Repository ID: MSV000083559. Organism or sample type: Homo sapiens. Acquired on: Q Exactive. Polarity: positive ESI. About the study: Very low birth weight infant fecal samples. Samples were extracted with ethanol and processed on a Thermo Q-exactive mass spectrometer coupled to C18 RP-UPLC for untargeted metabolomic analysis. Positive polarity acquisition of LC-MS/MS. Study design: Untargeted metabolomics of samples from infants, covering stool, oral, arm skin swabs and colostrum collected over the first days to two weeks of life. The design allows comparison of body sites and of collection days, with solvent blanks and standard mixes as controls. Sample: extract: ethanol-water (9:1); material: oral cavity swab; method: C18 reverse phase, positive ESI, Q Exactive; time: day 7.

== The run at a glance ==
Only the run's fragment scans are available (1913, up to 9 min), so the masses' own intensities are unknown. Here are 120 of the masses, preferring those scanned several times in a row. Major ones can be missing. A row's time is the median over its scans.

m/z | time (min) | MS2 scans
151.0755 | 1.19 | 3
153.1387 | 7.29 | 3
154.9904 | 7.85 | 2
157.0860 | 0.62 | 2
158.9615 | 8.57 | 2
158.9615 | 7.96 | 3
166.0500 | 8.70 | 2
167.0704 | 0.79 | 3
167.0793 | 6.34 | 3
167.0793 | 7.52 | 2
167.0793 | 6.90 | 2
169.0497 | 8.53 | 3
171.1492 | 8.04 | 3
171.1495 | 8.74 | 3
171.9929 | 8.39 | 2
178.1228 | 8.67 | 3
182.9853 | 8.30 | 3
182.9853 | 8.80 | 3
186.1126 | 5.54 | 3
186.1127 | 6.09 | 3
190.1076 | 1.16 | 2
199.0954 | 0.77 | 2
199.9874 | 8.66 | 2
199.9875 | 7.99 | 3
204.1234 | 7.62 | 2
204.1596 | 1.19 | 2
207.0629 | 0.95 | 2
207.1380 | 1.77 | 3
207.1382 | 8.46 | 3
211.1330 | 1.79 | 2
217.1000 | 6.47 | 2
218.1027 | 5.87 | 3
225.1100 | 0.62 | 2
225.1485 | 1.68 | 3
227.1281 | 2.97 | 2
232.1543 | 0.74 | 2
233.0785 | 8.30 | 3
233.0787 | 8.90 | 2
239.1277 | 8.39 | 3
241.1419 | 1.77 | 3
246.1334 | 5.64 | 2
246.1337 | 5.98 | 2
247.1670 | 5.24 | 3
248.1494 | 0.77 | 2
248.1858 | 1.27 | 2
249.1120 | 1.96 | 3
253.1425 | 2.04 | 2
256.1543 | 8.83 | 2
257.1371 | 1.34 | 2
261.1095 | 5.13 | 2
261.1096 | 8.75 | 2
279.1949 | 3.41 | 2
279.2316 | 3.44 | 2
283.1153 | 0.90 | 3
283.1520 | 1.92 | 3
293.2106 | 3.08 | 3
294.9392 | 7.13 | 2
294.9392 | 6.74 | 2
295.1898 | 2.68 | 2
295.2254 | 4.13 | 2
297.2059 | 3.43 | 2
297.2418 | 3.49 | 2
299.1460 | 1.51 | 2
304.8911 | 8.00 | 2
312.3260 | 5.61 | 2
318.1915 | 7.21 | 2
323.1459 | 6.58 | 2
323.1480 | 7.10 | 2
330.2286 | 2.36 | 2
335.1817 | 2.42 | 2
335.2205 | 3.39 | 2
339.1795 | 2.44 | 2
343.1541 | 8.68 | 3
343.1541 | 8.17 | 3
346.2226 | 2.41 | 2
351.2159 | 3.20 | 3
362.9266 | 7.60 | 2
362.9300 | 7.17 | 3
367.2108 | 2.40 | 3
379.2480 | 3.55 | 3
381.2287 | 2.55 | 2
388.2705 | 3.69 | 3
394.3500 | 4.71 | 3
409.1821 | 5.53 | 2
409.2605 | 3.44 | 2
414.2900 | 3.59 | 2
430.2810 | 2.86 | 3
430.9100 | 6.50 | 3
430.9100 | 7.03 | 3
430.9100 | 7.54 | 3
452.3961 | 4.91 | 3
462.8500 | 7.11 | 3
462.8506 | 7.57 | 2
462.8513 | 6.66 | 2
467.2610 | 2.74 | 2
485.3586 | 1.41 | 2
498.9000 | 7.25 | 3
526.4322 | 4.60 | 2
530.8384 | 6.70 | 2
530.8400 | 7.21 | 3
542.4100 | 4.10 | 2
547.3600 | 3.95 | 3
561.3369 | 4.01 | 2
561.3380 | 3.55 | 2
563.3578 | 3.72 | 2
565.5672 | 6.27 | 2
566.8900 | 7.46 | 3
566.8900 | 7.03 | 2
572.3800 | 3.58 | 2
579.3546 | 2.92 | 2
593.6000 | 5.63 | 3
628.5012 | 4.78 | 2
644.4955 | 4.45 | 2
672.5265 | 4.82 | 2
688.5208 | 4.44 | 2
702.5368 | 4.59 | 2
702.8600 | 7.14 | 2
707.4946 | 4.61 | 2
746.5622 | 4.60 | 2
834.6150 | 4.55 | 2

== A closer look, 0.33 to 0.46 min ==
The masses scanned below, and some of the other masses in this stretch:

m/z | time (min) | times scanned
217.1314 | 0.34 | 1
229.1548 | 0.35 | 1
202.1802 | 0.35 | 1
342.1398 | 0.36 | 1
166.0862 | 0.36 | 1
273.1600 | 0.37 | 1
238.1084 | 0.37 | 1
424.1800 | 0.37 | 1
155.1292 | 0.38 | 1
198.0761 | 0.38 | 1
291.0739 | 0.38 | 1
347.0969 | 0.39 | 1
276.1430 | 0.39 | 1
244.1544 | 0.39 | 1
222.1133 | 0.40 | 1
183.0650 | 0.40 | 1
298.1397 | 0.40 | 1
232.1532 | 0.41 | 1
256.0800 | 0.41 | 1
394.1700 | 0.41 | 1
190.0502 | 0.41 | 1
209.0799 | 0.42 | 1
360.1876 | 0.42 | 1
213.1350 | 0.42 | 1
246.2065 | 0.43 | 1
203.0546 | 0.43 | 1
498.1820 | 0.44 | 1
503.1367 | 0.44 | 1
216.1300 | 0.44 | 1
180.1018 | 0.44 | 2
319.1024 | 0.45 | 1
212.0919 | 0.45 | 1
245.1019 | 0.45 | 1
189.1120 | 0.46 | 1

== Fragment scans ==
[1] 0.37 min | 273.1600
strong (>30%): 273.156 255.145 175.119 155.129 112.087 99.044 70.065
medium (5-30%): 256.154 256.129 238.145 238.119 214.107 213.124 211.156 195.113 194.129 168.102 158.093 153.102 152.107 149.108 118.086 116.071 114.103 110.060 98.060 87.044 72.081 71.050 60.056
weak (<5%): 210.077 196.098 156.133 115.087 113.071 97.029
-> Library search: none. No confident formula. Mass differences fit C6H6 to 195.113. By mass alone: 155.129 C7H15N4+, 152.107 C9H14NO+, 149.108 C9H13N2+, 116.071 C5H10NO2+, 115.087 C5H11N2O+, 114.103 C5H12N3+, 113.071 C5H9N2O+, 112.087 C5H10N3+, 110.060 C6H8NO+, 99.044 C5H7O2+, 98.060 C5H8NO+, 97.029 C5H5O2+, 87.044 C4H7O2+, 72.081 C4H10N+, 71.050 C4H7O+, 70.065 C4H8N+. Possible markers: 70.065 (proline immonium).

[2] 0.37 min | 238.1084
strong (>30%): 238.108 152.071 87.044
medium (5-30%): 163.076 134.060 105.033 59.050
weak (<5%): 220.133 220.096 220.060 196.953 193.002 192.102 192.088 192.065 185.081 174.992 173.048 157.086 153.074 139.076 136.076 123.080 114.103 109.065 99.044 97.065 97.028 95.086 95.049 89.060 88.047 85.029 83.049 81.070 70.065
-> Tentative composition C12H16NO4+.
Annotated peaks:
  238.108: C12H16NO4+ (precursor)
  220.096: C12H14NO3+ (H2O lost)
  192.102: C11H14NO2+ (CH2O2 lost)
  192.065: C10H10NO3+ (C2H6O lost)
  185.081: C9H13O4+ (C3H3N lost)
  163.076: C10H11O2+ (C2H5NO2 lost)
  157.086: C8H13O3+ (C4H3NO lost)
  152.071: C8H10NO2+ (C4H6O2 lost)
  139.076: C8H11O2+ (C4H5NO2 lost)
  136.076: C8H10NO+
  134.060: C8H8NO+
  105.033: C7H5O+
  99.044: C5H7O2+
  97.065: C6H9O+
  97.028: C5H5O2+
  95.049: C6H7O+
  89.060: C4H9O2+
  87.044: C4H7O2+
  85.029: C4H5O2+
  83.049: C5H7O+
  81.070: C6H9+
  70.065: C4H8N+
  59.050: C3H7O+

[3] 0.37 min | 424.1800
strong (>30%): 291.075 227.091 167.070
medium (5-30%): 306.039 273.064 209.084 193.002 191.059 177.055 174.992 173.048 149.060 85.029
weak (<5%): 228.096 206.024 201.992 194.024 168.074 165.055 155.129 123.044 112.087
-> The ion is C17H30NO11+.
Annotated peaks:
  291.075: C14H13NO6+•
  227.091: C11H15O5+
  209.084: C14H11NO+•
  177.055: C10H9O3+
  167.070: C9H11O3+
  149.060: C9H9O2+
  123.044: C7H7O2+
  85.029: C4H5O2+

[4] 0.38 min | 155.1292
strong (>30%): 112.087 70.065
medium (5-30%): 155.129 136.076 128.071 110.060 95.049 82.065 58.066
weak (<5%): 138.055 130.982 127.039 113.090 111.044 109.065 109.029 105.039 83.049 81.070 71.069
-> Ion C7H15N4+, likely [M+H]+ of C7H14N4; structure open.
Annotated peaks:
  155.129: C7H15N4+ (precursor)
  112.087: C5H10N3+ (C2H5N lost)
  82.065: C5H8N+ (C2H7N3 lost)
  70.065: C4H8N+ (C3H7N3 lost)
  58.066: C3H8N+ (C4H7N3 lost)

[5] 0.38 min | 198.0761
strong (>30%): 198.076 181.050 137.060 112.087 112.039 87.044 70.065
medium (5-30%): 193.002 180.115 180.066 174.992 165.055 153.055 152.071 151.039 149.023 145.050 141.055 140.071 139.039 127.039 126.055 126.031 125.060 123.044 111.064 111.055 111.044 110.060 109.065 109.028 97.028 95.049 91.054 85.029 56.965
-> Likely calcium adduct ion: CaC3H16N3O4+.

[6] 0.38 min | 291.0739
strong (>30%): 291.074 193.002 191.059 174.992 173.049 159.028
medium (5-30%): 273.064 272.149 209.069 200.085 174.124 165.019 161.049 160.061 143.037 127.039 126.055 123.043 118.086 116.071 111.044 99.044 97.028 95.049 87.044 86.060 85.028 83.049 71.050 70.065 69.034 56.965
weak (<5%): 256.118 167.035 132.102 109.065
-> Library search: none. No confident formula. Mass differences fit H2O to 273.064. By mass alone: 126.055 C6H8NO2+, 118.086 C5H12NO2+, 116.071 C5H10NO2+, 97.028 C5H5O2+, 87.044 C4H7O2+, 86.060 C4H8NO+, 85.028 C4H5O2+, 83.049 C5H7O+, 71.050 C4H7O+, 70.065 C4H8N+, 69.034 C4H5O+.

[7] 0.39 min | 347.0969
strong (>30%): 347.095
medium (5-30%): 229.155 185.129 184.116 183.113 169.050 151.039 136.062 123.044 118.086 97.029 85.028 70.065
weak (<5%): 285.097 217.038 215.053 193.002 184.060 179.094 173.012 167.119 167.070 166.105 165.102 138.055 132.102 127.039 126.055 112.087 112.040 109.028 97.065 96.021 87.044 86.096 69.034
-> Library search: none. No confident formula. By mass alone: 167.119 C9H15N2O+, 138.055 C7H8NO2+, 132.102 C6H14NO2+, 118.086 C5H12NO2+, 112.087 C5H10N3+, 112.040 C5H6NO2+, 97.065 C6H9O+, 97.029 C5H5O2+, 87.044 C4H7O2+, 86.096 C5H12N+, 85.028 C4H5O2+, 70.065 C4H8N+, 69.034 C4H5O+. Possible markers: 70.065 (proline immonium).

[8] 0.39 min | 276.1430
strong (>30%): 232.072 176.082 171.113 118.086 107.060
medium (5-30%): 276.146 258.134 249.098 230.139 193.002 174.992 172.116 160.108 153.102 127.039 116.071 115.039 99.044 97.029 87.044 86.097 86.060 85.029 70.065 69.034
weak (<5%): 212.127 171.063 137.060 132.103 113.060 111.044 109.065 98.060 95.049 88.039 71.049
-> The ion is C12H22NO6+. A better scan would help confirm this. Some main peaks are unassigned, so the spectrum may be mixed.

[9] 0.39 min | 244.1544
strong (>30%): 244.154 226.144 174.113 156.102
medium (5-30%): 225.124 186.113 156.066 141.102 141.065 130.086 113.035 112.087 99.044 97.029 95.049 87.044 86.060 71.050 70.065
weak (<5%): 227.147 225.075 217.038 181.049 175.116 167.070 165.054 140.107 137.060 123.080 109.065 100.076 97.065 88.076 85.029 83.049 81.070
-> The ion is C12H22NO4+.
Annotated peaks:
  244.154: C12H22NO4+ (precursor)
  226.144: C12H20NO3+ (H2O lost)
  186.113: C9H16NO3+ (C3H6O lost)
  174.113: C8H16NO3+ (C4H6O lost)
  167.070: C9H11O3+
  156.102: C8H14NO2+ (C4H8O2 lost)
  156.066: C7H10NO3+ (C5H12O lost)
  140.107: C8H14NO+
  130.086: C6H12NO2+
  109.065: C7H9O+
  100.076: C5H10NO+
  99.044: C5H7O2+
  97.065: C6H9O+
  97.029: C5H5O2+
  95.049: C6H7O+
  88.076: C4H10NO+
  87.044: C4H7O2+
  86.060: C4H8NO+
  85.029: C4H5O2+
  83.049: C5H7O+
  81.070: C6H9+
  71.050: C4H7O+
  70.065: C4H8N+

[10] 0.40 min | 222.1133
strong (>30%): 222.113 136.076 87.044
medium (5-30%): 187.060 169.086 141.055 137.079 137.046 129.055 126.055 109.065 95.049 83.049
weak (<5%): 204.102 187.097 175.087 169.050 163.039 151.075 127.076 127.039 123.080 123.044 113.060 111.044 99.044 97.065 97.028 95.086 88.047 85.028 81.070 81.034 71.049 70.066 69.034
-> Ion C12H16NO3+, likely [M+H]+ of C12H15NO3; structure open.
Annotated peaks:
  222.113: C12H16NO3+ (precursor)
  204.102: C12H14NO2+ (H2O lost)
  169.086: C9H13O3+ (C3H3N lost)
  141.055: C7H9O3+ (C5H7N lost)
  136.076: C8H10NO+ (C4H6O2 lost)
  129.055: C6H9O3+ (C6H7N lost)
  127.076: C7H11O2+ (C5H5NO lost)
  126.055: C6H8NO2+ (C6H8O lost)
  113.060: C6H9O2+
  111.044: C6H7O2+
  109.065: C7H9O+
  99.044: C5H7O2+
  95.049: C6H7O+
  87.044: C4H7O2+
  83.049: C5H7O+

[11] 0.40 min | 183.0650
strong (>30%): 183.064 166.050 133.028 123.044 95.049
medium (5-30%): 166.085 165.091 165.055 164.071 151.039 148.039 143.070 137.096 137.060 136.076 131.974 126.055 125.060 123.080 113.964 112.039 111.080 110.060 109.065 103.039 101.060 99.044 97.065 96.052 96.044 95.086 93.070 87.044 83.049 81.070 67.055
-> The ion is C9H11O4+. A better scan would help confirm this.
Chance of each structure for C9H10O4 [M+H]+:
  Syringaldehyde, COc1cc(C=O)cc(OC)c1O (23%)
  other (77%)
Annotated peaks:
  183.064: C9H11O4+ (precursor)
  165.055: C9H9O3+ (H2O lost)
  151.039: C8H7O3+ (CH4O lost)
  137.060: C8H9O2+ (CH2O2 lost)
  133.028: C8H5O2+
  125.060: C7H9O2+ (C2H2O2 lost)
  123.044: C7H7O2+ (C2H4O2 lost)
  111.080: C7H11O+ (C2O3 lost)
  109.065: C7H9O+ (C2H2O3 lost)
  103.039: C4H7O3+ (C5H4O lost)
  101.060: C5H9O2+ (C4H2O2 lost)
  99.044: C5H7O2+ (C4H4O2 lost)
  97.065: C6H9O+ (C3H2O3 lost)
  95.086: C7H11+ (C2O4 lost)
  95.049: C6H7O+ (C3H4O3 lost)
  93.070: C7H9+ (C2H2O4 lost)
  87.044: C4H7O2+ (C5H4O2 lost)
  83.049: C5H7O+
  81.070: C6H9+
  67.055: C5H7+

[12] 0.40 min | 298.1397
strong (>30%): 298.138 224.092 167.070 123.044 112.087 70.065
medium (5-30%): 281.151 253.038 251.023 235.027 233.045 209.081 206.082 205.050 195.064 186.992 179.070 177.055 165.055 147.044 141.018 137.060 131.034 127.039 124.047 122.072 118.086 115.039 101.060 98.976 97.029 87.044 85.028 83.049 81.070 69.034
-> Tentative composition C13H20N3O5+.
Annotated peaks:
  298.138: C13H20N3O5+ (precursor)
  224.092: C11H14NO4+ (C2H6N2O lost)
  209.081: C11H13O4+ (C2H7N3O lost)
  206.082: C11H12NO3+ (C2H8N2O2 lost)
  205.050: C11H9O4+
  195.064: C10H11O4+
  179.070: C10H11O3+
  177.055: C10H9O3+
  167.070: C9H11O3+
  165.055: C9H9O3+
  147.044: C9H7O2+
  141.018: C6H5O4+
  137.060: C8H9O2+
  131.034: C5H7O4+
  127.039: C6H7O3+
  123.044: C7H7O2+
  122.072: C6H8N3+
  118.086: C5H12NO2+
  115.039: C5H7O3+
  112.087: C5H10N3+
  101.060: C5H9O2+
  97.029: C5H5O2+
  87.044: C4H7O2+
  85.028: C4H5O2+
  83.049: C5H7O+
  81.070: C6H9+
  70.065: C4H8N+
  69.034: C4H5O+

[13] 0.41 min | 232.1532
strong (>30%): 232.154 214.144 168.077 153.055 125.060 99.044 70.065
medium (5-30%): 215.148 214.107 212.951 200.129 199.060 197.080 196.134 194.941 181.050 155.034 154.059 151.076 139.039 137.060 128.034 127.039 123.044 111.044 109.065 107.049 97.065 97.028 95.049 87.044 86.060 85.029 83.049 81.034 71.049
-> The ion is C11H22NO4+. A better scan would help confirm this.
Annotated peaks:
  232.154: C11H22NO4+ (precursor)
  214.144: C11H20NO3+ (H2O lost)
  200.129: C10H18NO3+ (CH4O lost)
  196.134: C11H18NO2+ (2 H2O lost)
  151.076: C9H11O2+
  137.060: C8H9O2+
  127.039: C6H7O3+
  125.060: C7H9O2+
  123.044: C7H7O2+
  111.044: C6H7O2+
  109.065: C7H9O+
  107.049: C7H7O+
  99.044: C5H7O2+
  97.065: C6H9O+
  97.028: C5H5O2+
  95.049: C6H7O+
  87.044: C4H7O2+
  86.060: C4H8NO+
  85.029: C4H5O2+
  83.049: C5H7O+
  81.034: C5H5O+
  71.049: C4H7O+
  70.065: C4H8N+

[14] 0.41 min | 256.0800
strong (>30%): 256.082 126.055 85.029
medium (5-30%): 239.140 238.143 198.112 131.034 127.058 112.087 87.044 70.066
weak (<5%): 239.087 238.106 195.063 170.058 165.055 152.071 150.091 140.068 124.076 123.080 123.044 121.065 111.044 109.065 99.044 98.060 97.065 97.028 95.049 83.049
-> Tentatively Diroximel, COC(=O)C=CC(=O)OCCN1C(=O)CCC1=O or a related isomer (C11H13NO6, [M+H]+).
Chance of each structure for C11H13NO6 [M+H]+:
  Diroximel, COC(=O)C=CC(=O)OCCN1C(=O)CCC1=O (16%)
  other (84%)
Annotated peaks:
  256.082: C11H14NO6+ (precursor)
  165.055: C9H9O3+ (C2H5NO3 lost)
  131.034: C5H7O4+
  126.055: C6H8NO2+
  124.076: C7H10NO+
  123.044: C7H7O2+
  121.065: C8H9O+
  99.044: C5H7O2+
  97.065: C6H9O+
  87.044: C4H7O2+
  85.029: C4H5O2+
  83.049: C5H7O+
  70.066: C4H8N+

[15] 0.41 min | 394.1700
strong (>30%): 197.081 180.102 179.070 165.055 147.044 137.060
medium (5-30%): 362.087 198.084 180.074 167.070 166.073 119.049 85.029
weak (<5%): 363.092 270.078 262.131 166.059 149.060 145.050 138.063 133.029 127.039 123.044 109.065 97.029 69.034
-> The ion is C16H28NO10+.
Annotated peaks:
  197.081: C10H13O4+
  180.102: C10H14NO2+
  179.070: C10H11O3+
  167.070: C9H11O3+
  165.055: C9H9O3+
  147.044: C9H7O2+
  137.060: C8H9O2+
  119.049: C8H7O+
  85.029: C4H5O2+

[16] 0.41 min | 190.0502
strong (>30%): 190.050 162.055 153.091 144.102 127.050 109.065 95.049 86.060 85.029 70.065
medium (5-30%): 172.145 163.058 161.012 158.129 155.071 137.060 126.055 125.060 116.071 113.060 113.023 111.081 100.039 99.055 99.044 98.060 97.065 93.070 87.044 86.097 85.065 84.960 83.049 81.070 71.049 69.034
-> Tentative composition C10H8NO3+.

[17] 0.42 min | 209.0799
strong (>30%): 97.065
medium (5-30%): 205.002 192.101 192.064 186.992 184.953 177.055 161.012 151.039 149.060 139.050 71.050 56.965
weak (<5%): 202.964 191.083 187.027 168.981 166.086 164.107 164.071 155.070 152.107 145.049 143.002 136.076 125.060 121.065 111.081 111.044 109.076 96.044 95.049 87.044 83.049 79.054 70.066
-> The ion is C11H13O4+.
Annotated peaks:
  177.055: C10H9O3+ (CH4O lost)
  151.039: C8H7O3+ (C3H6O lost)
  149.060: C9H9O2+ (C2H4O2 lost)
  97.065: C6H9O+
  71.050: C4H7O+

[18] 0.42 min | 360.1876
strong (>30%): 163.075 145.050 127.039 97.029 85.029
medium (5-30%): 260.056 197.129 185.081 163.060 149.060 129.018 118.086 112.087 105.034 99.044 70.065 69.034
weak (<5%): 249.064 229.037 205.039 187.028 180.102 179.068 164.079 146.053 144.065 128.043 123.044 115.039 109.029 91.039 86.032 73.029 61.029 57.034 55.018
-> Tentative composition C13H30NO10+. A better scan would help confirm this.
Annotated peaks:
  185.081: C9H13O4+
  163.075: C10H11O2+
  163.060: C6H11O5+
  149.060: C9H9O2+
  145.050: C6H9O4+
  129.018: C5H5O4+
  127.039: C6H7O3+
  105.034: C7H5O+
  99.044: C5H7O2+
  97.029: C5H5O2+
  85.029: C4H5O2+
  69.034: C4H5O+

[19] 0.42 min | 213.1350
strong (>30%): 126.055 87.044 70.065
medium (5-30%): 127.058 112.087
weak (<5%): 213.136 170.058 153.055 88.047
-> Tentative composition C9H17N4O2+.
Annotated peaks:
  213.136: C9H17N4O2+ (precursor)
  126.055: C6H8NO2+ (C3H9N3 lost)
  112.087: C5H10N3+
  87.044: C4H7O2+
  70.065: C4H8N+

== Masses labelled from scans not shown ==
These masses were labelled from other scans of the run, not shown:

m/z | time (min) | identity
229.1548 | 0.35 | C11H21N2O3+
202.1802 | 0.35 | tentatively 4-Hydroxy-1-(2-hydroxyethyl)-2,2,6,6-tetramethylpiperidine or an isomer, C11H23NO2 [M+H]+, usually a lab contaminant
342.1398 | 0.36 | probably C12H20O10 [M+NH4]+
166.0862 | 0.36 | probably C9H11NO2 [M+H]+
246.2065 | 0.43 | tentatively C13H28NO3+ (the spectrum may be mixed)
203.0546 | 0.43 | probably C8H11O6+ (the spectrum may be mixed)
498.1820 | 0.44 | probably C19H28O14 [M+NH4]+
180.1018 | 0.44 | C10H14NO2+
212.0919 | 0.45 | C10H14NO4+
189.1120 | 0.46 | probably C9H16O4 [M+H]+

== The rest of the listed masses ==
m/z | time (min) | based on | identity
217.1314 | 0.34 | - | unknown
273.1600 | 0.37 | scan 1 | unknown
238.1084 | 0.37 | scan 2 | tentatively C12H16NO4+
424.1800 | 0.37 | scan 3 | C17H30NO11+
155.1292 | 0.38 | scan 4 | probably C7H14N4 [M+H]+
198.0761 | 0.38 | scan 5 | probably a calcium adduct ion
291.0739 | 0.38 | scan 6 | unknown
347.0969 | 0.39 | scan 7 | unknown
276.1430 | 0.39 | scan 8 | probably C12H22NO6+ (the spectrum may be mixed)
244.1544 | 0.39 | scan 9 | C12H22NO4+
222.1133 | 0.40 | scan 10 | probably C12H15NO3 [M+H]+
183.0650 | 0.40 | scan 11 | probably C9H11O4+
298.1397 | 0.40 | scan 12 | tentatively C13H20N3O5+
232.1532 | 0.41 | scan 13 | probably C11H22NO4+
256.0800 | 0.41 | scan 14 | tentatively Diroximel or an isomer, C11H13NO6 [M+H]+
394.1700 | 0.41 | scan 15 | C16H28NO10+
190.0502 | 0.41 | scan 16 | tentatively C10H8NO3+
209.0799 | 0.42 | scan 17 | C11H13O4+
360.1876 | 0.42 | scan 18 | tentatively C13H30NO10+
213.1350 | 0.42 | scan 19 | tentatively C9H17N4O2+
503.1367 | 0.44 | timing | probably [M+Na]+ of the molecule that gives 498.1820 (C19H28O14)
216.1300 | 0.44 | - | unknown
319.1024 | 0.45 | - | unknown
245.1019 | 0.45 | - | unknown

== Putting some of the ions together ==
- At 0.44 min, 2 masses probably come from one molecule, C19H28O14: 498.1820 [M+NH4]+ and 503.1367 [M+Na]+.